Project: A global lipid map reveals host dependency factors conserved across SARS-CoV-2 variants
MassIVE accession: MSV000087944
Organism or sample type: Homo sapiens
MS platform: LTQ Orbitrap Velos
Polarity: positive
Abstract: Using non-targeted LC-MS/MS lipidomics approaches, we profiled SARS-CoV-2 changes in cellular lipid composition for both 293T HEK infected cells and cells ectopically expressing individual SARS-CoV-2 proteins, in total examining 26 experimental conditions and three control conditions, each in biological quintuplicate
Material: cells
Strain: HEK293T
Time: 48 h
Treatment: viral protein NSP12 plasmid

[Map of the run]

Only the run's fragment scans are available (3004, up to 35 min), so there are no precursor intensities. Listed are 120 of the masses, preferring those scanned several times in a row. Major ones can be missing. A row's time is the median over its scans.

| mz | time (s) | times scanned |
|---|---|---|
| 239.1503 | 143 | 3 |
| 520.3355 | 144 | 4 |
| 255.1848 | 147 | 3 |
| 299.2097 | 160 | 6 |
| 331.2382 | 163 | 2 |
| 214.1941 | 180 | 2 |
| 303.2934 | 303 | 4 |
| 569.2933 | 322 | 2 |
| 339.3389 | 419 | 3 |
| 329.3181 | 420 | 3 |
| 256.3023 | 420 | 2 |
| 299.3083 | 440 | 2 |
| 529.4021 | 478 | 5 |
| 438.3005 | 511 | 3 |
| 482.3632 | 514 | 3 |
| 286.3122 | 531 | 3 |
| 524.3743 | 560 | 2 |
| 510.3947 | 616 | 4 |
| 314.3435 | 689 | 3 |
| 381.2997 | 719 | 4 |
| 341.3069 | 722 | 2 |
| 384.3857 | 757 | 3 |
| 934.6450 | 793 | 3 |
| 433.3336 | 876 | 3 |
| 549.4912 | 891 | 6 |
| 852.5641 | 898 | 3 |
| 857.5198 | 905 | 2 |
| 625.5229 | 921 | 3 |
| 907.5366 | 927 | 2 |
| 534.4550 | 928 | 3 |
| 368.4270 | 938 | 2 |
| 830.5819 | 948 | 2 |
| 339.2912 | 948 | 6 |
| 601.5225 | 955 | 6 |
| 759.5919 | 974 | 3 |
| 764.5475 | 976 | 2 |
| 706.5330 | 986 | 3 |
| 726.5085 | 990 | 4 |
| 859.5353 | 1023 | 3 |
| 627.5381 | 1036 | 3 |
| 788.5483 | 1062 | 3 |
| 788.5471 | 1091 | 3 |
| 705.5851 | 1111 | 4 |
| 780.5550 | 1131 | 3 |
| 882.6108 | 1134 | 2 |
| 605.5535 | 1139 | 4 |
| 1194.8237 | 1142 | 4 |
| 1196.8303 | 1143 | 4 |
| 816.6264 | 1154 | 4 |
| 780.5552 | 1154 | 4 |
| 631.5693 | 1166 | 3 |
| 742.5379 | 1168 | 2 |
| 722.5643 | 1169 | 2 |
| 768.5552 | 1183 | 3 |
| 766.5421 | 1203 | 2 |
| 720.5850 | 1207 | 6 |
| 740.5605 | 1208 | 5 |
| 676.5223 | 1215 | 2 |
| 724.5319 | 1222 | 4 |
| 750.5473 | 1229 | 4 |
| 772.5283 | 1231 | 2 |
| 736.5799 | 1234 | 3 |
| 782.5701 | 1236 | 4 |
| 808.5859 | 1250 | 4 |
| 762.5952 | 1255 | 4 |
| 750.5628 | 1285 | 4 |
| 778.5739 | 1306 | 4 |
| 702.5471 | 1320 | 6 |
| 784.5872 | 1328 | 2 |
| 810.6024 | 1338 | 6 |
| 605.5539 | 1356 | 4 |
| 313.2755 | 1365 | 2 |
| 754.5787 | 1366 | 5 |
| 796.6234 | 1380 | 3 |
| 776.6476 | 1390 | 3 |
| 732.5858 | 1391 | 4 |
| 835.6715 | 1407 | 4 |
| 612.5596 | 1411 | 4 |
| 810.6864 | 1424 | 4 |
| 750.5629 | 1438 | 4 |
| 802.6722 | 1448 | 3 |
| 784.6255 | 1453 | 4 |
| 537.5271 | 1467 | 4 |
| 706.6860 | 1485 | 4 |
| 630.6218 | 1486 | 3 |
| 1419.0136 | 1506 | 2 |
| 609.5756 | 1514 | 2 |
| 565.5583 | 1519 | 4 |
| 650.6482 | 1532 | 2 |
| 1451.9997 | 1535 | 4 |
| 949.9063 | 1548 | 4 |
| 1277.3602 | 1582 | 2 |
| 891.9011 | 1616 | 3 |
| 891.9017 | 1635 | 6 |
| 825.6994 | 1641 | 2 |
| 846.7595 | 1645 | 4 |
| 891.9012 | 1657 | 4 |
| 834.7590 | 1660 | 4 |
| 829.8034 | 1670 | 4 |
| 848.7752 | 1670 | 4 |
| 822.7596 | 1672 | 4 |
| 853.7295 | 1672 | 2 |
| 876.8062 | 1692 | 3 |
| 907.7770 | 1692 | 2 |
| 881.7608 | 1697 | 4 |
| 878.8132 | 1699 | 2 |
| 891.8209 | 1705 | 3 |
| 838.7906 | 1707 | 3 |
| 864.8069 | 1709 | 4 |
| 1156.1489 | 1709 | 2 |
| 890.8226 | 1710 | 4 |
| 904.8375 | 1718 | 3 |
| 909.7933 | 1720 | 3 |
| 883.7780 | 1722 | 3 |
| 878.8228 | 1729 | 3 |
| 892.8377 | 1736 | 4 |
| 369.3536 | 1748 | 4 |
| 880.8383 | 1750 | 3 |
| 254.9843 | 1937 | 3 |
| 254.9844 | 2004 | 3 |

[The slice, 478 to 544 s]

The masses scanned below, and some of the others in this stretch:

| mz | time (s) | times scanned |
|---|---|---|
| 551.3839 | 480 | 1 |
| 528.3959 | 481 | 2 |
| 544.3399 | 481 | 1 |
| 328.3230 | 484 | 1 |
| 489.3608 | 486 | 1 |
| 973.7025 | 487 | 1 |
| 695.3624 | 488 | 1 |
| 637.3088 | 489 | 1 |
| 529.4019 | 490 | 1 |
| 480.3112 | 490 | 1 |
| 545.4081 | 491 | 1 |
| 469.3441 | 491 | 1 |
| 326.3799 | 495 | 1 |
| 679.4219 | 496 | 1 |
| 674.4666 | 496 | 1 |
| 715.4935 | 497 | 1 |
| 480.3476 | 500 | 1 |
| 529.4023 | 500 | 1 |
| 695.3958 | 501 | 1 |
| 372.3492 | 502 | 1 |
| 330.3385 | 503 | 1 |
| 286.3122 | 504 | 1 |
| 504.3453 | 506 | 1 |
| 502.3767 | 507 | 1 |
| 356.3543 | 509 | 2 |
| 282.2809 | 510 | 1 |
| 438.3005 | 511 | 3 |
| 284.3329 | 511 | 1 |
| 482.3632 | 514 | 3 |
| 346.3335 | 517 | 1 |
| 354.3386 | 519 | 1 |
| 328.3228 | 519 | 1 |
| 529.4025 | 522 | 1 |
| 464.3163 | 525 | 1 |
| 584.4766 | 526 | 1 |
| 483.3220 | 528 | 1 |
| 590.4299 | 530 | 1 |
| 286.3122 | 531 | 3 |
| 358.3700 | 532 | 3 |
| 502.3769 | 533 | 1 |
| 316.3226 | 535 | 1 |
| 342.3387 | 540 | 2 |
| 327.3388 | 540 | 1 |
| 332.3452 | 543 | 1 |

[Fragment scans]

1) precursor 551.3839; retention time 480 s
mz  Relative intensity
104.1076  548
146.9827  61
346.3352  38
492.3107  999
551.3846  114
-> Neutral losses: C3H9N to 492.3107. Small ions: 104.1076 C5H14NO+. Possible markers: 104.1076 (choline). No formula scored well. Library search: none.

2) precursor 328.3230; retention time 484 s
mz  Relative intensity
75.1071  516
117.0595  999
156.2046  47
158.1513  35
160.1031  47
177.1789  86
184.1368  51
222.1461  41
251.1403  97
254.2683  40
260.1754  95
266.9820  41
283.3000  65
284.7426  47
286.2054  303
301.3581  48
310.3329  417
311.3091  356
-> Ion formula probably C20H42NO2+. Much of the strong signal is not assigned to this ion.

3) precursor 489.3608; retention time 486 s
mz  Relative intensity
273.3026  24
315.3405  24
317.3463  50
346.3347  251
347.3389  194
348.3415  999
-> The ion is C30H49O5+. This scan alone may not settle the call.
Ranked candidates for C30H48O5 [M+H]+: bayogenin, CC1(C)CCC2(C(=O)O)CCC3(C)C(=CCC4C5(C)CC(O)C(O)C(C)(CO)C5CCC43C)C2C1, p=11% | something else, p=89%

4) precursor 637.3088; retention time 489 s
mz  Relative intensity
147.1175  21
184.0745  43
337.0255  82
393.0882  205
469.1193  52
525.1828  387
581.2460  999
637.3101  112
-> Neutral losses: C4H8 to 581.2460. Tentative formulas, best first: C33H51O8P2+ 0.38. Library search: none.

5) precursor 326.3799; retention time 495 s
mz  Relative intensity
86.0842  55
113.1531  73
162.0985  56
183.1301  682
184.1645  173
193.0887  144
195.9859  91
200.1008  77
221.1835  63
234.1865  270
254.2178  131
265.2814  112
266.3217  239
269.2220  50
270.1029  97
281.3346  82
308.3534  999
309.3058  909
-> Ion formula probably C22H48N+. Much of the strong signal is not assigned to this ion.

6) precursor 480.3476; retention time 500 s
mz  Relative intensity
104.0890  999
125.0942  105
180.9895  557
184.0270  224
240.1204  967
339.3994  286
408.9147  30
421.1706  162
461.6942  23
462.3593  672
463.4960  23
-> Ion formula probably C24H51NO6P+. This scan alone may not settle the call. Much of the strong signal is not assigned to this ion.

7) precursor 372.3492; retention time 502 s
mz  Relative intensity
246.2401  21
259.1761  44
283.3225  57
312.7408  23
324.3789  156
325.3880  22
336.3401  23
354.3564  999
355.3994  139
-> Ion formula probably C22H46NO3+. This scan alone may not settle the call. Much of the strong signal is not assigned to this ion.

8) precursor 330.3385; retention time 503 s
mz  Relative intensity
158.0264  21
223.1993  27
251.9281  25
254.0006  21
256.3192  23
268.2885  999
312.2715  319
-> Ion formula probably C20H44NO2+. Much of the strong signal is not assigned to this ion.

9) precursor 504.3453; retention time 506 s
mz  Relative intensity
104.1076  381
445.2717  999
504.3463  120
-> C24H52NNaO6P+; most likely C24H52NO6P as [M+Na]+. No structure assigned. Class: Glycerophospholipids.
Fragment ions: 104.1076: C5H14NO+ | 445.2717: C21H43NaO6P+ (C3H9N lost) | 504.3463: C24H52NNaO6P+ (precursor)

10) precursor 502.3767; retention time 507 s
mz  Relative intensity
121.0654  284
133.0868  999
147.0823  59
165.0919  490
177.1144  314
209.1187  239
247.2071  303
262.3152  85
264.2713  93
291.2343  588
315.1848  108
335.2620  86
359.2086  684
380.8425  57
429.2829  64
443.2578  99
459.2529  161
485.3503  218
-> [M+NH4]+ of C27H48O7; a weak lead is CCCCCCCCCc1ccc(OCCOCCOCCOCCOCCOCCO)cc1 or something close to it. Class: Benzene and substituted derivatives.
Ranked candidates for C27H48O7 [M+NH4]+: CCCCCCCCCc1ccc(OCCOCCOCCOCCOCCOCCO)cc1, p=37% | CCCCCCC(C)(C)c1ccc(OCCOCCOCCOCCOCCOCCO)cc1, p=29% | CCC(C)CCC(CC)c1ccc(OCCOCCOCCOCCOCCOCCO)cc1, p=4% | something else, p=30%
Fragment ions: 121.0654: C8H9O+ | 147.0823: C10H11O+ | 165.0919: C10H13O2+ | 209.1187: C12H17O3+ | 247.2071: C17H27O+ | 359.2086: C18H31O7+ | 485.3503: C27H49O7+ (NH3 lost)

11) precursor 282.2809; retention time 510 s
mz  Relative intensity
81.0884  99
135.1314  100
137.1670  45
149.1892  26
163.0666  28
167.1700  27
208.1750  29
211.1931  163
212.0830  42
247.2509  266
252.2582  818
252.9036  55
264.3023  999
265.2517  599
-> Ion formula probably C18H36NO+. Much of the strong signal is not assigned to this ion.

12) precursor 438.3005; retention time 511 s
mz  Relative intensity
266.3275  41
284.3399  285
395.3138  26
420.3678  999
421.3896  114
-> The ion is C21H45NO6P+. This scan alone may not settle the call. Much of the strong signal is not assigned to this ion.

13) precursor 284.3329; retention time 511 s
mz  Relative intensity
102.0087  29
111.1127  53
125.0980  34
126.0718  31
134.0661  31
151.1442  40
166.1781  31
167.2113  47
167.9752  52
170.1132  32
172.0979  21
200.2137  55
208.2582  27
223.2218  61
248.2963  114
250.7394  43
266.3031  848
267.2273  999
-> Ion formula probably C19H42N+. Much of the strong signal is not assigned to this ion.

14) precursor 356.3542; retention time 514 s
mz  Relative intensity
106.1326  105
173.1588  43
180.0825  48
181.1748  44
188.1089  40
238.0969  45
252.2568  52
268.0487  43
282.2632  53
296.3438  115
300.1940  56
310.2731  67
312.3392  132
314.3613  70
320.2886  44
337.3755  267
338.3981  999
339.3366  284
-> Ion formula probably C22H46NO2+. Much of the strong signal is not assigned to this ion.

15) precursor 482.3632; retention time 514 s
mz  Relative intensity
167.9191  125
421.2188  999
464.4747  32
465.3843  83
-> The ion is C24H53NO6P+. This scan alone may not settle the call. Much of the strong signal is not assigned to this ion.

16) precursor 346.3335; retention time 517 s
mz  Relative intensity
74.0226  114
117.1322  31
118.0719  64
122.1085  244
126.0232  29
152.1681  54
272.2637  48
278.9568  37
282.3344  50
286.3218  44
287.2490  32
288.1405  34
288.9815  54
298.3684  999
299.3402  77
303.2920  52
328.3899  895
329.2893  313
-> Ion formula probably C20H44NO3+. Much of the strong signal is not assigned to this ion.

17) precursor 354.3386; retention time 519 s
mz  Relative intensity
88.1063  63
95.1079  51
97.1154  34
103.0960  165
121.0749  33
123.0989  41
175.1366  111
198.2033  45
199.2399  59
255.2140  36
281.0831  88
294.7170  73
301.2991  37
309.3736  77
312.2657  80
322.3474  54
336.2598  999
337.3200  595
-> Ion formula probably C22H44NO2+. Much of the strong signal is not assigned to this ion.

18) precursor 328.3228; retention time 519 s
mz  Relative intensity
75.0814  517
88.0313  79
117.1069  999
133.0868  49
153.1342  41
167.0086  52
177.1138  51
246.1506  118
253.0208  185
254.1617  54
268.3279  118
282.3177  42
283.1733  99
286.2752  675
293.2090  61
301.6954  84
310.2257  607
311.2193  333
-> Ion formula probably C20H42NO2+. Much of the strong signal is not assigned to this ion.

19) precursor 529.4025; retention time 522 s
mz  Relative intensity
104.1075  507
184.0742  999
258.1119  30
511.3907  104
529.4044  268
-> Small ions: 104.1075 C5H14NO+. Possible markers: 104.1075 (choline). Tentative formulas, best first: C32H53N2O4+ 0.93. The first would be C32H52N2O4 as [M+H]+. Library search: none.

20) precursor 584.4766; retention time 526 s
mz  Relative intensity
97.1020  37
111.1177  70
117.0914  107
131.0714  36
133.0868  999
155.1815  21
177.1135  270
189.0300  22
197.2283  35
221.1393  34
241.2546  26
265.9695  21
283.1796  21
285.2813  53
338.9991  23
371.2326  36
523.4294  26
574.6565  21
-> [M+NH4]+ of C30H62O9; a weak lead is CCCCCCCCCCCCCCOCCOCCOCCOCCOCCOCCOCCOCCO or something close to it. Class: Organooxygen compounds.
Fragment ions: 111.1177: C8H15+ | 117.0914: C6H13O2+ | 133.0868: C6H13O3+ | 177.1135: C8H17O4+ | 285.2813: C18H37O2+

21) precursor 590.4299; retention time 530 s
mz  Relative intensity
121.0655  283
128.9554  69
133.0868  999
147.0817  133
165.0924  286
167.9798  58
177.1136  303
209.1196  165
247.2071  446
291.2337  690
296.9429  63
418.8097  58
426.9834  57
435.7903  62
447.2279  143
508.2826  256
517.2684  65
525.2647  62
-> [M+NH4]+ of C31H56O9; a weak lead is CCCCCCCCCc1ccc(OCCOCCOCCOCCOCCOCCOCCOCCO)cc1 or something close to it.
Ranked candidates for C31H56O9 [M+NH4]+: CCCCCCCCCc1ccc(OCCOCCOCCOCCOCCOCCOCCOCCO)cc1, p=33% | CCC(C)CCC(CC)c1ccc(OCCOCCOCCOCCOCCOCCOCCOCCO)cc1, p=4% | CCCCCCC(C)(C)c1ccc(OCCOCCOCCOCCOCCOCCOCCOCCO)cc1, p=4% | CCCCC(CCCC)c1ccc(OCCOCCOCCOCCOCCOCCOCCOCCO)cc1, p=3% | something else, p=56%
Fragment ions: 121.0655: C8H9O+ | 147.0817: C10H11O+ | 165.0924: C10H13O2+ | 247.2071: C17H27O+ | 291.2337: C19H31O2+

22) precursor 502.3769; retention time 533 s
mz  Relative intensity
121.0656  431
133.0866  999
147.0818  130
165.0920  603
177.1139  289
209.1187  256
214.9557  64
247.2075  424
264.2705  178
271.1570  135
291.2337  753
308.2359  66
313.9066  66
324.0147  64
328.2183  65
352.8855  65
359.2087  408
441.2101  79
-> [M+NH4]+ of C27H48O7; a weak lead is CCCCCCCCCc1ccc(OCCOCCOCCOCCOCCOCCO)cc1 or something close to it.
Ranked candidates for C27H48O7 [M+NH4]+: CCCCCCCCCc1ccc(OCCOCCOCCOCCOCCOCCO)cc1, p=37% | CCCCCCC(C)(C)c1ccc(OCCOCCOCCOCCOCCOCCO)cc1, p=29% | CCC(C)CCC(CC)c1ccc(OCCOCCOCCOCCOCCOCCO)cc1, p=4% | something else, p=30%
Fragment ions: 121.0656: C8H9O+ | 147.0818: C10H11O+ | 165.0920: C10H13O2+ | 209.1187: C12H17O3+ | 247.2075: C17H27O+ | 264.2705: C18H34N+ | 359.2087: C18H31O7+

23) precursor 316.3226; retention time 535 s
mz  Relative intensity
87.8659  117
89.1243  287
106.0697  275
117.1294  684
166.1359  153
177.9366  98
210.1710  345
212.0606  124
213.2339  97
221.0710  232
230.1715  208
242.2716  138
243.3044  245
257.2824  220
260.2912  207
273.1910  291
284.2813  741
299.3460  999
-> Ion formula probably C19H42NO2+. Much of the strong signal is not assigned to this ion.

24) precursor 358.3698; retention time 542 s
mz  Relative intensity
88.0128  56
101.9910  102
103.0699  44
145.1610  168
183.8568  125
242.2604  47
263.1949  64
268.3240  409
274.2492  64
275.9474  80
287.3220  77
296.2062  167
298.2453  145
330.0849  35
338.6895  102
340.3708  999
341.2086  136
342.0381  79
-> Ion formula probably C22H48NO2+.

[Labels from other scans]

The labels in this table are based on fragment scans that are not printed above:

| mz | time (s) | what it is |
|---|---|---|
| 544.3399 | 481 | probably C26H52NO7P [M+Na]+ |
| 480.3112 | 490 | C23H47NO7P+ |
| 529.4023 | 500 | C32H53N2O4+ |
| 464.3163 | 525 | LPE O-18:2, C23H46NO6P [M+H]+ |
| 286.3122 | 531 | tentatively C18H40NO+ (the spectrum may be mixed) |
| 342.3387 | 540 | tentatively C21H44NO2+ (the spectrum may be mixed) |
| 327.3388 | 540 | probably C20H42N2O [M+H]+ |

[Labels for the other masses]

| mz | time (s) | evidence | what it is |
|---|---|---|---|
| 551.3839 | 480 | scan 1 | no label |
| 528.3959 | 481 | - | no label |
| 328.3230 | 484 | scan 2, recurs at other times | tentatively C20H42NO2+ (the spectrum may be mixed) (perhaps background, or a peak's tail) |
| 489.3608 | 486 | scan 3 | probably C30H49O5+ |
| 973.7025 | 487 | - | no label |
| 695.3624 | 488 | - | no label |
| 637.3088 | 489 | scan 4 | no label |
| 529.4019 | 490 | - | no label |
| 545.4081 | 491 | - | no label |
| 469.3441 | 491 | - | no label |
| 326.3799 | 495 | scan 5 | tentatively C22H48N+ (the spectrum may be mixed) |
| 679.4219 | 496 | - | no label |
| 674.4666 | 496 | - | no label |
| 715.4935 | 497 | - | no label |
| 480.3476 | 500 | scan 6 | tentatively C24H51NO6P+ (the spectrum may be mixed) |
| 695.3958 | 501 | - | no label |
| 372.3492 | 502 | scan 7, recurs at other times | tentatively C22H46NO3+ (the spectrum may be mixed) (perhaps background, or a peak's tail) |
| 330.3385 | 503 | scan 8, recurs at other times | tentatively C20H44NO2+ (the spectrum may be mixed) (perhaps background, or a peak's tail) |
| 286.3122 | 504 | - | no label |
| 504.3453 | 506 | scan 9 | probably C24H52NO6P [M+Na]+ |
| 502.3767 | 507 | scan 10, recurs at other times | tentatively CCCCCCCCCc1ccc(OCCOCCOCCOCCOCCOCCO)cc1 or an isomer, C27H48O7 [M+NH4]+, usually a lab contaminant (perhaps background, or a peak's tail) |
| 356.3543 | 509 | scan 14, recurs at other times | tentatively C22H46NO2+ (the spectrum may be mixed) (perhaps background, or a peak's tail) |
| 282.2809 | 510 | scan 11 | tentatively C18H36NO+ (the spectrum may be mixed) |
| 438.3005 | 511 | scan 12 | probably C21H45NO6P+ (the spectrum may be mixed) |
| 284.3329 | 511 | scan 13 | tentatively C19H42N+ (the spectrum may be mixed) |
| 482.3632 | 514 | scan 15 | probably C24H53NO6P+ (the spectrum may be mixed) |
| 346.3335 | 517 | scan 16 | tentatively C20H44NO3+ (the spectrum may be mixed) |
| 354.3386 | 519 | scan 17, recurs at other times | tentatively C22H44NO2+ (the spectrum may be mixed) (perhaps background, or a peak's tail) |
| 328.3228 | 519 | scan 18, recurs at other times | tentatively C20H42NO2+ (the spectrum may be mixed) (perhaps background, or a peak's tail) |
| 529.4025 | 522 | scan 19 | no label |
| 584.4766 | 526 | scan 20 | tentatively CCCCCCCCCCCCCCOCCOCCOCCOCCOCCOCCOCCOCCO or an isomer, C30H62O9 [M+NH4]+, usually a lab contaminant |
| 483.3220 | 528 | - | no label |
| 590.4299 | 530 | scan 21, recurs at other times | tentatively CCCCCCCCCc1ccc(OCCOCCOCCOCCOCCOCCOCCOCCO)cc1 or an isomer, C31H56O9 [M+NH4]+, usually a lab contaminant (perhaps background, or a peak's tail) |
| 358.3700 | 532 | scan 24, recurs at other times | tentatively C22H48NO2+ (perhaps background, or a peak's tail) |
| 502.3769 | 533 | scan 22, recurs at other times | tentatively CCCCCCCCCc1ccc(OCCOCCOCCOCCOCCOCCO)cc1 or an isomer, C27H48O7 [M+NH4]+, usually a lab contaminant (perhaps background, or a peak's tail) |
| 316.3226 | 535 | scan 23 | tentatively C19H42NO2+ (the spectrum may be mixed) |
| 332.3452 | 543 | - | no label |